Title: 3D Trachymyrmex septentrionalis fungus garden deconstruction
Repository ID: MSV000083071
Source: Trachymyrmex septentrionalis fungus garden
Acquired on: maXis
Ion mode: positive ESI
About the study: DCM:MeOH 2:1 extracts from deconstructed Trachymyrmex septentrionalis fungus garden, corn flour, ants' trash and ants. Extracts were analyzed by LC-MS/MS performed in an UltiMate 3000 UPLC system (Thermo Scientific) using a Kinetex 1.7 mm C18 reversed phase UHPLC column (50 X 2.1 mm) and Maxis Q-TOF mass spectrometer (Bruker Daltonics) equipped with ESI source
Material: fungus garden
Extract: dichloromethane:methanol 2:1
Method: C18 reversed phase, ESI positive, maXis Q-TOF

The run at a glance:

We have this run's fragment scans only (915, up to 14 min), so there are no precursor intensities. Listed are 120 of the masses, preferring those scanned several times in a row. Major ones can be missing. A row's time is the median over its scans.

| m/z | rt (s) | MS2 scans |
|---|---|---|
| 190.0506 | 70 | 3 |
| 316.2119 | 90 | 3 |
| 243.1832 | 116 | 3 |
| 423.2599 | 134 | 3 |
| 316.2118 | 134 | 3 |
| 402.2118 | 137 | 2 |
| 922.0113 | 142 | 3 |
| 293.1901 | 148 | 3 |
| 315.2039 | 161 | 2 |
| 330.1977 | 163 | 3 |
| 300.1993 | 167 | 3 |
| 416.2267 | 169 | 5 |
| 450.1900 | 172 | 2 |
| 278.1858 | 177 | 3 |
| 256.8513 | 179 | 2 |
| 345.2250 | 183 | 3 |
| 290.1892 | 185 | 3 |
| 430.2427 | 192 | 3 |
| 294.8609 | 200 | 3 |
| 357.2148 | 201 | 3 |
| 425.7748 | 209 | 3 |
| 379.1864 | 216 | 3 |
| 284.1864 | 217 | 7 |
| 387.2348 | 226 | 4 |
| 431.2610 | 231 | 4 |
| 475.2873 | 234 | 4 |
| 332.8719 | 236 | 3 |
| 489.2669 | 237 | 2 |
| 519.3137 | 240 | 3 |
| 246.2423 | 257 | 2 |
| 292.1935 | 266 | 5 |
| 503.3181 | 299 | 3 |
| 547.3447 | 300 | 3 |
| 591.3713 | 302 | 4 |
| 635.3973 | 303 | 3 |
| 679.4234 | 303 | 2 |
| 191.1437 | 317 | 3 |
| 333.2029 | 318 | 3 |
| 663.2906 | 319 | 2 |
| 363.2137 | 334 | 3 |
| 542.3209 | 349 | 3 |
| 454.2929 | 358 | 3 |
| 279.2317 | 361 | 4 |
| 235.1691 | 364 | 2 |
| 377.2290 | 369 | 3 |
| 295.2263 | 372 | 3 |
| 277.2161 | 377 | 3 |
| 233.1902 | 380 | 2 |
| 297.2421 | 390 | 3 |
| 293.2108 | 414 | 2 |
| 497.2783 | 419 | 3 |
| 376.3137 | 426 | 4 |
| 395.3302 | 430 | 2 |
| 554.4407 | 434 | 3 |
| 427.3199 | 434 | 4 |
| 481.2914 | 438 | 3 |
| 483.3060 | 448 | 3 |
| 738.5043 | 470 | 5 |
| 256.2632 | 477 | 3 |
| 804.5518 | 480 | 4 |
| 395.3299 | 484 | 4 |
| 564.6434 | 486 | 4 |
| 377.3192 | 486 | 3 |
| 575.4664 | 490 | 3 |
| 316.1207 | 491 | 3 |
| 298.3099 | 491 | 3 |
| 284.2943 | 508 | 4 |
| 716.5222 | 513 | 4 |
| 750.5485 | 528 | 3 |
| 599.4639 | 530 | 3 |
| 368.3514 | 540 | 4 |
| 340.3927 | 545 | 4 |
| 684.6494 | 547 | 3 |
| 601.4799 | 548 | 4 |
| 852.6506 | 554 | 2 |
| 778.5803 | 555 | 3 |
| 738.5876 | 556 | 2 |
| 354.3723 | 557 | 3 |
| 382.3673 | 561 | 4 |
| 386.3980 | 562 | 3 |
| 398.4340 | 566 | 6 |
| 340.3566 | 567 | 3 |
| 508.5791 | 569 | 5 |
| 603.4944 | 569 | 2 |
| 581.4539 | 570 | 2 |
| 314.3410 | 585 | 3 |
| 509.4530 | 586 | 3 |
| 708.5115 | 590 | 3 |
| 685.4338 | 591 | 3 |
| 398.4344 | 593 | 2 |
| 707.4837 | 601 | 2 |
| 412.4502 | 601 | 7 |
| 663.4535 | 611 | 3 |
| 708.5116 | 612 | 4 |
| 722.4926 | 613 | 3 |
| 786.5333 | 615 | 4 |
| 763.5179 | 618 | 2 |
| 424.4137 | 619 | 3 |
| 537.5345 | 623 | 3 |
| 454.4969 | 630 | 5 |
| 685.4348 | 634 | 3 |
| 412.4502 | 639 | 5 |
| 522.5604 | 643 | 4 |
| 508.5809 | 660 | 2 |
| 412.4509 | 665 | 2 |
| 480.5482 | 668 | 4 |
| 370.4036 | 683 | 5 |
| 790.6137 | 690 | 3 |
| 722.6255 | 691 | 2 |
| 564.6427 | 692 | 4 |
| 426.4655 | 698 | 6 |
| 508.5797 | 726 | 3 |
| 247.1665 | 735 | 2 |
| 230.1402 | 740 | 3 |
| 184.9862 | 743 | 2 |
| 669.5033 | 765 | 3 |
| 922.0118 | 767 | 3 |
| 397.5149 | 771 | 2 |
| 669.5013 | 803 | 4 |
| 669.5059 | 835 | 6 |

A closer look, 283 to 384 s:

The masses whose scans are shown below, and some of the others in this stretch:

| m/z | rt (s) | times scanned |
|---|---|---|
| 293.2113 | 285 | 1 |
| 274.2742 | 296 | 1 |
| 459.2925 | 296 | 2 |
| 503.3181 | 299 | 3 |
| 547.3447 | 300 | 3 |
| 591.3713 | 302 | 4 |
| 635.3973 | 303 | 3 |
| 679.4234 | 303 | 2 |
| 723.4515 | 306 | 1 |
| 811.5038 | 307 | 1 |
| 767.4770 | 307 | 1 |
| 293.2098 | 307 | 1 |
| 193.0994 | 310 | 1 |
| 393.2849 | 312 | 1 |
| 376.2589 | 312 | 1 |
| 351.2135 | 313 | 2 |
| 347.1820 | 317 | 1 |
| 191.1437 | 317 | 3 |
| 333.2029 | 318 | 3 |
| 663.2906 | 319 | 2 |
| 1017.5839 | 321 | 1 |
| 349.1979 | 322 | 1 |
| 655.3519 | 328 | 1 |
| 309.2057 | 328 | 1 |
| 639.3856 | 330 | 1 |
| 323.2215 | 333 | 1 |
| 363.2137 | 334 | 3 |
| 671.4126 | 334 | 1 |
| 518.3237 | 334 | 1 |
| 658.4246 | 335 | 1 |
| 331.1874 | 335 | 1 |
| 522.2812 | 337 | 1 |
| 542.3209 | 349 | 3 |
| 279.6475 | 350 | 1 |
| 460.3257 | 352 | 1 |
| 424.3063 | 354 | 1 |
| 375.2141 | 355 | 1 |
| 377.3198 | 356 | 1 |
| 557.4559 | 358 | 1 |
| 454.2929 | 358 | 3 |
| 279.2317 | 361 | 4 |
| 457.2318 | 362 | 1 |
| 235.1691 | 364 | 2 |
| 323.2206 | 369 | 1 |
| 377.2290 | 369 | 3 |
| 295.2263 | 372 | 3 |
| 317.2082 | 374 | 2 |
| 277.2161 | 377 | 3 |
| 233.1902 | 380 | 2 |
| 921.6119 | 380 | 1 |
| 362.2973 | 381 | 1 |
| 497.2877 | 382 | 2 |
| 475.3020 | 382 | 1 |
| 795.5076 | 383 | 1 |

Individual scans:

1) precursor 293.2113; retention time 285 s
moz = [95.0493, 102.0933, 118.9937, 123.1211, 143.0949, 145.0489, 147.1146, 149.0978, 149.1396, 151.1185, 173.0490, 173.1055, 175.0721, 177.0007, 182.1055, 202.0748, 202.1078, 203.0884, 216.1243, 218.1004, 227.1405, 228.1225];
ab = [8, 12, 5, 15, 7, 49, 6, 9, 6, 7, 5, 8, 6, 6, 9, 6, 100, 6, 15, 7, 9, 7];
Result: Tentative composition C18H29O3+. This scan alone may not settle the call. Some main peaks are unassigned, so the spectrum may be mixed.

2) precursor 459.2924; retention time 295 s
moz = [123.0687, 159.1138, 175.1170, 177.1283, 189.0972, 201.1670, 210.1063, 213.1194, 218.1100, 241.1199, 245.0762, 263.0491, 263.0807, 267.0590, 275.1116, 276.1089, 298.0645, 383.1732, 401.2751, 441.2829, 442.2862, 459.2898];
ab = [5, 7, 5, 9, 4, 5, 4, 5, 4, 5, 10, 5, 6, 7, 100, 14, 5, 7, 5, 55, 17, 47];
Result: Likely formula C22H44O8 ([M+Na]+, ion C22H44NaO8+). This scan alone may not settle the call.
Peak formulas, by exact mass:
m/z 459.2898 C22H44NaO8+ precursor
m/z 441.2829 C22H42NaO7+ (H2O lost)
m/z 275.1116 C10H20NaO7+ (C12H24O lost)
m/z 177.1283 C12H17O+

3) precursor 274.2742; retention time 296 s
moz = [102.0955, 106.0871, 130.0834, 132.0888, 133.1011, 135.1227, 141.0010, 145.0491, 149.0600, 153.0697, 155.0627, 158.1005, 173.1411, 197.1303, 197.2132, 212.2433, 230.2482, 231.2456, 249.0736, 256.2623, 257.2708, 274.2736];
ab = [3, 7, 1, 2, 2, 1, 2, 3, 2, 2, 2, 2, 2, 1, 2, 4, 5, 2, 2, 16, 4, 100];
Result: Likely formula C16H35NO2 ([M+H]+, ion C16H36NO2+).

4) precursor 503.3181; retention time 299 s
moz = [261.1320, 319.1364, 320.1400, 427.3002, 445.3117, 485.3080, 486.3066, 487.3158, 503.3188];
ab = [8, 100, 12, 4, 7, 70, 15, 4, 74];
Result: Likely formula C24H48O9 ([M+Na]+, ion C24H48NaO9+).
Peak formulas, by exact mass:
m/z 503.3188 C24H48NaO9+ precursor
m/z 485.3080 C24H46NaO8+ (H2O lost)
m/z 319.1364 C12H24NaO8+ (C12H24O lost)
m/z 261.1320 C10H22NaO6+

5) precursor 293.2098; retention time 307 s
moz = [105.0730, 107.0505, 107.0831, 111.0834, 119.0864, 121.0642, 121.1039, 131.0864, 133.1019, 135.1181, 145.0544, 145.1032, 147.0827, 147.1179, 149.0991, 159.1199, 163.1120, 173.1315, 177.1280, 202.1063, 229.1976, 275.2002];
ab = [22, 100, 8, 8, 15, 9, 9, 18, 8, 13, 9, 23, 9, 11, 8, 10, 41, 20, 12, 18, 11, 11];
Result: Likely formula C18H28O3 ([M+H]+, ion C18H29O3+).
Peak formulas, by exact mass:
m/z 275.2002 C18H27O2+ (H2O lost)
m/z 177.1280 C12H17O+ (C6H12O2 lost)
m/z 163.1120 C11H15O+ (C7H14O2 lost)
m/z 147.1179 C11H15+ (C7H14O3 lost)
m/z 135.1181 C10H15+ (C8H14O3 lost)
m/z 133.1019 C10H13+ (C8H16O3 lost)
m/z 131.0864 C10H11+ (C8H18O3 lost)
m/z 121.0642 C8H9O+ (C10H20O2 lost)
m/z 119.0864 C9H11+ (C9H18O3 lost)
m/z 107.0505 C7H7O+ (C11H22O2 lost)

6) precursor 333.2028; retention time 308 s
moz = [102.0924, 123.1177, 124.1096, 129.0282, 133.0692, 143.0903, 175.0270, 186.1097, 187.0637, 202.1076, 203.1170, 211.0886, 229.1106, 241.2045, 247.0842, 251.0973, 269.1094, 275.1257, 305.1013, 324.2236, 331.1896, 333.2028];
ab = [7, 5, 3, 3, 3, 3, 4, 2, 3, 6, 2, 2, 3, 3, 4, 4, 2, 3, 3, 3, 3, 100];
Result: The ion is C18H30NaO4+. This ion alone may not settle the call.

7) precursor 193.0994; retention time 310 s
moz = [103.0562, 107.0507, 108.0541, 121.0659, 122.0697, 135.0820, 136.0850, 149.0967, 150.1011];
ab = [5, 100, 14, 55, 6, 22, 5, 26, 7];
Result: Low-mass fragments fit 135.0820 C9H11O+, 121.0659 C8H9O+. No formula scored well. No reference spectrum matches.

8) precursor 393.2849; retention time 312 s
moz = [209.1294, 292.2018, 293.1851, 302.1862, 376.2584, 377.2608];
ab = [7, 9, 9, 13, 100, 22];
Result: Tentatively CC(C)(C)C(=O)Nc1cc(NC(=O)C(C)(C)C)cc(NC(=O)C(C)(C)C)c1 (C21H33N3O3, [M+NH4]+).
Peak formulas, by exact mass:
m/z 376.2584 C21H34N3O3+ (NH3 lost)
m/z 293.1851 C16H25N2O3+ (C5H12N2 lost)
m/z 292.2018 C16H26N3O2+ (C5H11NO lost)
m/z 209.1294 C11H17N2O2+ (C10H20N2O lost)
Structure candidates for C21H33N3O3 [M+NH4]+, most likely first:
0.67 CC(C)(C)C(=O)Nc1cc(NC(=O)C(C)(C)C)cc(NC(=O)C(C)(C)C)c1
0.05 N-[3,5-bis(2-methylbutanoylamino)phenyl]-2-methylbutanamide, CCC(C)C(=O)Nc1cc(NC(=O)C(C)CC)cc(NC(=O)C(C)CC)c1
0.28 other

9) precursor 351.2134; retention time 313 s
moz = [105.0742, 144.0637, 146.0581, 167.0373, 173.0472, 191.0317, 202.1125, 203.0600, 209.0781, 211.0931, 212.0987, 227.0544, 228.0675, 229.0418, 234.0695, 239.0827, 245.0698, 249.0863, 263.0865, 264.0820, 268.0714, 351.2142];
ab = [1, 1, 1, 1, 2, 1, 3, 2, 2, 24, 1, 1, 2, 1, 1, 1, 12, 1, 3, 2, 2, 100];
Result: The ion is C18H32NaO5+. This scan alone may not settle the call.

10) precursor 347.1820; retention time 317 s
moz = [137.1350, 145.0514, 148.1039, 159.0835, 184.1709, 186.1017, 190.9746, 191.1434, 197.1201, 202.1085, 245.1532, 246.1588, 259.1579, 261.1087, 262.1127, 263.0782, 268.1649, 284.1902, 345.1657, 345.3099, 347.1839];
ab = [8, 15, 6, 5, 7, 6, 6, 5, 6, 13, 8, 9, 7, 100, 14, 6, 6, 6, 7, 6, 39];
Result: Tentative composition C18H28NaO5+. This ion alone may not settle the call.

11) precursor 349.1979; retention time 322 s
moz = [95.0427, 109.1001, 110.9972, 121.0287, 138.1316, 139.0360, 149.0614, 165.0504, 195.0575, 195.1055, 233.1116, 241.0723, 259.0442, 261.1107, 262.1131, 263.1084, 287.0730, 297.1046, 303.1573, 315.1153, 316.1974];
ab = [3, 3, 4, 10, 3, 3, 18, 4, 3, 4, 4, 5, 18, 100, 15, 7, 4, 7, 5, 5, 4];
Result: Tentative composition C18H30NaO5+. This ion alone may not settle the call.
Peak formulas, by exact mass:
m/z 303.1573 C16H24NaO4+ (C2H6O lost)
m/z 261.1107 C13H18NaO4+ (C5H12O lost)
m/z 121.0287 C7H5O2+

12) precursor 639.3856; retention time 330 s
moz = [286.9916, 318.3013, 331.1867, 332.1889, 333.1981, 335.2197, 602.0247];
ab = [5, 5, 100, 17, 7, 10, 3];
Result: Tentative composition C36H56NaO8+. This scan alone may not settle the call.

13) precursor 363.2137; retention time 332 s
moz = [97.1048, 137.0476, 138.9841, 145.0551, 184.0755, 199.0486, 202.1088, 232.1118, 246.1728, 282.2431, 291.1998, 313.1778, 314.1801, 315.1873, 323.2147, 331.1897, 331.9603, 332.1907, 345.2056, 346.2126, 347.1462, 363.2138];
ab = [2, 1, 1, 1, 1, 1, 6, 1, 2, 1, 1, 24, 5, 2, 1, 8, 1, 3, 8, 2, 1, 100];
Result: Tentative composition C19H32NaO5+.
Peak formulas, by exact mass:
m/z 363.2138 C19H32NaO5+ precursor
m/z 345.2056 C19H30NaO4+ (H2O lost)
m/z 331.1897 C18H28NaO4+ (CH4O lost)

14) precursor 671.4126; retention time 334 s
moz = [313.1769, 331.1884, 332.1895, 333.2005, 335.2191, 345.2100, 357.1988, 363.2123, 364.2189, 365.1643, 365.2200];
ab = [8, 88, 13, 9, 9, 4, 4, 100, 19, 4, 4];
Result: Tentative composition C37H60NaO9+.
Peak formulas, by exact mass:
m/z 363.2123 C28H27+
m/z 335.2191 C18H32NaO4+
m/z 331.1884 C18H28NaO4+
m/z 313.1769 C18H26NaO3+

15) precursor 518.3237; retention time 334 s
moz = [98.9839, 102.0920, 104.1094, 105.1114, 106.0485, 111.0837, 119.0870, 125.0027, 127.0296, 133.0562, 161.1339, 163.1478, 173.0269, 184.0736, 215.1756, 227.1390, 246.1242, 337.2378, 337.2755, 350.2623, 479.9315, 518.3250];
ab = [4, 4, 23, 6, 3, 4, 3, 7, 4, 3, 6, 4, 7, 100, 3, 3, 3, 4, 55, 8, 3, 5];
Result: Tentatively the lipid LPC 18:3 (C26H48NO7P, [M+H]+).
Peak formulas, by exact mass:
m/z 518.3250 C26H49NO7P+ precursor
m/z 337.2755 C21H37O3+ (C5H12NO4P lost)
m/z 184.0736 C5H15NO4P+
m/z 163.1478 C12H19+
m/z 161.1339 C12H17+

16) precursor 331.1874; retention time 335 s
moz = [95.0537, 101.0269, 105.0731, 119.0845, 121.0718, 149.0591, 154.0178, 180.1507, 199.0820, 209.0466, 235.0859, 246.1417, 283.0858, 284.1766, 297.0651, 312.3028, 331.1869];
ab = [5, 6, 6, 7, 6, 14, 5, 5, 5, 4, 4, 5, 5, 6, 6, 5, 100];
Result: Tentative composition C18H28NaO4+. This scan alone may not settle the call.

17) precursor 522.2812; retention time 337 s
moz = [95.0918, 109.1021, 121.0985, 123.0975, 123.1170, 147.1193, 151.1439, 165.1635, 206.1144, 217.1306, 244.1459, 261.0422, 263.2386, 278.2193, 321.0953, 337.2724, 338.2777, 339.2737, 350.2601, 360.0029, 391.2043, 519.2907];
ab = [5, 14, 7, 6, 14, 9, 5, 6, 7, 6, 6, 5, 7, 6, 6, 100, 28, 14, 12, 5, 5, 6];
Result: The ion is C24H45NO9P+. This scan alone may not settle the call.

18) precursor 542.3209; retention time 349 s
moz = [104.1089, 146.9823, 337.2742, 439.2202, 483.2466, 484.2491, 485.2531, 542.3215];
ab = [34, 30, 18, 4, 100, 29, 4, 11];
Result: Tentative composition C26H50NNaO7P+. This scan alone may not settle the call.

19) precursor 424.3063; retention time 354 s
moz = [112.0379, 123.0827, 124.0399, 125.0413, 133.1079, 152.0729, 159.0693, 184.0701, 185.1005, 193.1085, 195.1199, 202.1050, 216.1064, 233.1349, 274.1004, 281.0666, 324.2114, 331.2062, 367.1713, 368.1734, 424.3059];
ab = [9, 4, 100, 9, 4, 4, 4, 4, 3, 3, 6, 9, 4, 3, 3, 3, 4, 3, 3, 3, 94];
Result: Tentative composition C24H42NO5+. This scan alone may not settle the call.
Peak formulas, by exact mass:
m/z 424.3059 C24H42NO5+ precursor
m/z 124.0399 C6H6NO2+

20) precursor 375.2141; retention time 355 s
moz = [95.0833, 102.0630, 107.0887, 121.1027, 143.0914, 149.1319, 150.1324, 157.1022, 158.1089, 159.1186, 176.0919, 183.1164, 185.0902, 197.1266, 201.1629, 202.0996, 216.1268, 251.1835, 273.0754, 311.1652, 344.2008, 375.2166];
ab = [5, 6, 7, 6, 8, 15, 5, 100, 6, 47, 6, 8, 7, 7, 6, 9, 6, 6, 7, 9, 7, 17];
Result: Low-mass fragments fit 157.1022 C12H13+, 121.1027 C9H13+. No formula scored well. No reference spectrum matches.

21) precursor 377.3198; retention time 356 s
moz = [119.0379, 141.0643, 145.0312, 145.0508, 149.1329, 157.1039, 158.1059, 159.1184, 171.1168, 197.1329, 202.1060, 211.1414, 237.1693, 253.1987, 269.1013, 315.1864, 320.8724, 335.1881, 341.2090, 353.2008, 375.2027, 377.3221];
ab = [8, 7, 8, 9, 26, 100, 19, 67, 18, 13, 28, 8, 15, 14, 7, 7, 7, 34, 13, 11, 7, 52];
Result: Tentative composition C28H41+. This scan alone may not settle the call. Some main peaks are unassigned, so the spectrum may be mixed.

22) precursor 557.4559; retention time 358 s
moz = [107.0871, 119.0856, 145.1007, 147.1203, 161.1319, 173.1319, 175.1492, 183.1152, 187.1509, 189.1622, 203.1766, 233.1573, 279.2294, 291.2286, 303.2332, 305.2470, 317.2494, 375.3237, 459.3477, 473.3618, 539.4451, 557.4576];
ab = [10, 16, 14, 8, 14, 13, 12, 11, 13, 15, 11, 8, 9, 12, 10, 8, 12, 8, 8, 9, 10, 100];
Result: Tentative composition C36H61O4+. This scan alone may not settle the call.

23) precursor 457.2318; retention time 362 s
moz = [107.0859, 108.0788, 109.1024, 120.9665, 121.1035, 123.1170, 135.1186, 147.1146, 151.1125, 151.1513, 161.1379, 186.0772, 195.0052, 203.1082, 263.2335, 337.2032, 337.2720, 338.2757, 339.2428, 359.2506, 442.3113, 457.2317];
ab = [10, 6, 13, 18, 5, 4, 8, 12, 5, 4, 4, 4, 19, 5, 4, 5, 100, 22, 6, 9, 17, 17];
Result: Probably LPA 18:2, C21H39O7P, as [M+Na]+.
Peak formulas, by exact mass:
m/z 457.2317 C21H39NaO7P+ precursor
m/z 337.2720 C19H38NaO3+ (C2HO4P lost)
m/z 203.1082 C13H15O2+
m/z 151.1125 C10H15O+
m/z 123.1170 C9H15+
m/z 109.1024 C8H13+
m/z 107.0859 C8H11+

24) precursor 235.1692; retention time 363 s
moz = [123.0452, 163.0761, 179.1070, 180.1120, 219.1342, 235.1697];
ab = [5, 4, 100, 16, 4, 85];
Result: Tentatively 3,5-Ditert-butyl-4-hydroxybenzaldehyde, CC(C)(C)c1cc(C=O)cc(C(C)(C)C)c1O (C15H22O2, [M+H]+). This scan alone may not settle the call.
Peak formulas, by exact mass:
m/z 235.1697 C15H23O2+ precursor
m/z 179.1070 C11H15O2+ (C4H8 lost)
m/z 163.0761 C10H11O2+ (C5H12 lost)
m/z 123.0452 C7H7O2+ (C8H16 lost)
Structure candidates for C15H22O2 [M+H]+, most likely first:
0.68 3,5-Ditert-butyl-4-hydroxybenzaldehyde, CC(C)(C)c1cc(C=O)cc(C(C)(C)C)c1O
0.14 3,5-Di-tert-butylsalicylaldehyde, CC(C)(C)c1cc(C=O)c(O)c(C(C)(C)C)c1
0.04 3,5-Di-tert-butylbenzoic acid, CC(C)(C)c1cc(C(=O)O)cc(C(C)(C)C)c1
0.14 other

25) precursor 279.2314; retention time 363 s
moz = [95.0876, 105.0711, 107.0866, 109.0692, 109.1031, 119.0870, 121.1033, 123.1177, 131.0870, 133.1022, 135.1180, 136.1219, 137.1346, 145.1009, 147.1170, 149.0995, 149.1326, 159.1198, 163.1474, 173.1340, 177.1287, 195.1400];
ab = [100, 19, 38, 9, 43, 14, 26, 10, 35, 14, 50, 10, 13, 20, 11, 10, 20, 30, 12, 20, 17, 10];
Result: The ion is C18H31O2+.

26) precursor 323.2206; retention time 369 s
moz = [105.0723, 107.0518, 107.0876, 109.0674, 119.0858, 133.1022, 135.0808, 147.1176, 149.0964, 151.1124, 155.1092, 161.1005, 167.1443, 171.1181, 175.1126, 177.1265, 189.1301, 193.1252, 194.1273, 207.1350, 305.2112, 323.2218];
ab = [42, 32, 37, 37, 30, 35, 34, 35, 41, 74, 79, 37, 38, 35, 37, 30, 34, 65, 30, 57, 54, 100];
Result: The ion is C19H31O4+. This scan alone may not settle the call. Some main peaks are unassigned, so the spectrum may be mixed.

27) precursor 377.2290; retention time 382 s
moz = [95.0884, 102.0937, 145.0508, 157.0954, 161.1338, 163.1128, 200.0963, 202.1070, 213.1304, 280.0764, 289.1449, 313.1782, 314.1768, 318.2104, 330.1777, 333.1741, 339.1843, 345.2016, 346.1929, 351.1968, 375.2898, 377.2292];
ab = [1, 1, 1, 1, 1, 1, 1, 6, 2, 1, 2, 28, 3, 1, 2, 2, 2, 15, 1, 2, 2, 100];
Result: Tentative composition C20H34NaO5+. This scan alone may not settle the call.
Peak formulas, by exact mass:
m/z 377.2292 C20H34NaO5+ precursor
m/z 163.1128 C11H15O+
m/z 161.1338 C12H17+
m/z 145.0508 C6H9O4+

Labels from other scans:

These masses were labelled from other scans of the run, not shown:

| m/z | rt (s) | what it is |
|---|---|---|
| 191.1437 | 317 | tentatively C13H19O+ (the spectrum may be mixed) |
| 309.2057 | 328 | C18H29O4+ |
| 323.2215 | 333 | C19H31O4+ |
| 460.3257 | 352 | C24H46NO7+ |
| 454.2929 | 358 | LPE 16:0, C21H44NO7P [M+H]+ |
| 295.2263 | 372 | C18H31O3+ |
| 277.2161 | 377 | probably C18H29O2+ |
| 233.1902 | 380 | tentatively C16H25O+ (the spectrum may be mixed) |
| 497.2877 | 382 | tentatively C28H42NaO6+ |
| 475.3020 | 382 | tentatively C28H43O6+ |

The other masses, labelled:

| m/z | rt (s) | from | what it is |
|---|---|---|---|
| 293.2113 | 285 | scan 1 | tentatively C18H29O3+ (the spectrum may be mixed) |
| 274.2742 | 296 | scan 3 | probably C16H35NO2 [M+H]+ |
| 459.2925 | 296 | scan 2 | probably C22H44O8 [M+Na]+, in a PEG-type series, so probably a contaminant |
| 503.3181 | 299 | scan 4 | probably C24H48O9 [M+Na]+, in a PEG-type series, so probably a contaminant |
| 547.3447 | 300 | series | likely an ethoxylated polymer, one of a series with steps of C2H4O |
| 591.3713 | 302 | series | likely an ethoxylated polymer, one of a series with steps of C2H4O |
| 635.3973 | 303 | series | likely an ethoxylated polymer, one of a series with steps of C2H4O |
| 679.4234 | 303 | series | likely an ethoxylated polymer, one of a series with steps of C2H4O |
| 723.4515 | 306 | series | likely an ethoxylated polymer, one of a series with steps of C2H4O |
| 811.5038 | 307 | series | likely an ethoxylated polymer, one of a series with steps of C2H4O |
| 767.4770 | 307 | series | likely an ethoxylated polymer, one of a series with steps of C2H4O |
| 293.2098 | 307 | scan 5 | probably C18H28O3 [M+H]+ |
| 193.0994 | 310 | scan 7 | no label |
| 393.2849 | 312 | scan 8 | tentatively CC(C)(C)C(=O)Nc1cc(NC(=O)C(C)(C)C)cc(NC(=O)C(C)(C)C)c1, C21H33N3O3 [M+NH4]+, usually a lab contaminant |
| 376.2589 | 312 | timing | probably [M+H]+ of the molecule that gives 393.2849 (C21H33N3O3), usually a lab contaminant |
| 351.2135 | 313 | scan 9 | probably C18H32NaO5+ |
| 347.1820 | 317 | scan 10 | tentatively C18H28NaO5+ |
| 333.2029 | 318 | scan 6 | probably C18H30NaO4+ |
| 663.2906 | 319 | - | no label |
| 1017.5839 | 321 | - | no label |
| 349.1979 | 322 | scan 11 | tentatively C18H30NaO5+ |
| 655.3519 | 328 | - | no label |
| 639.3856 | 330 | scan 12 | tentatively C36H56NaO8+ |
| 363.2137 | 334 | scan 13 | tentatively C19H32NaO5+ |
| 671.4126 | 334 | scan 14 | tentatively C37H60NaO9+ |
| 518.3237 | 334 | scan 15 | tentatively LPC 18:3, C26H48NO7P [M+H]+ |
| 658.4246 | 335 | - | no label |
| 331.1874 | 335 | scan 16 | tentatively C18H28NaO4+ |
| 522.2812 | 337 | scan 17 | probably C24H45NO9P+ |
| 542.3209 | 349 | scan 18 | tentatively C26H50NNaO7P+ |
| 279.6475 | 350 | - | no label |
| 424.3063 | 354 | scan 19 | tentatively C24H42NO5+ |
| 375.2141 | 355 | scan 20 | no label |
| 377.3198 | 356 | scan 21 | tentatively C28H41+ (the spectrum may be mixed) |
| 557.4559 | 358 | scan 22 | tentatively C36H61O4+ |
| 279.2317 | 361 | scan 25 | probably C18H31O2+ |
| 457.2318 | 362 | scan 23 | likely LPA 18:2, C21H39O7P [M+Na]+ |
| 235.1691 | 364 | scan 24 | tentatively 3,5-Ditert-butyl-4-hydroxybenzaldehyde, C15H22O2 [M+H]+, usually a lab contaminant |
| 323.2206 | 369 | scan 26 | probably C19H31O4+ (the spectrum may be mixed) |
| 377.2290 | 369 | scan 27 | tentatively C20H34NaO5+ |
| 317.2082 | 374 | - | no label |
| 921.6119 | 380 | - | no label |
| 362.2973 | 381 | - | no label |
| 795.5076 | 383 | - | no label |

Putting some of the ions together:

- At 312 s, 2 masses probably come from one molecule, tentatively CC(C)(C)C(=O)Nc1cc(NC(=O)C(C)(C)C)cc(NC(=O)C(C)(C)C)c1 (C21H33N3O3), usually a lab contaminant: 393.2849 [M+NH4]+ and 376.2589 [M+H]+.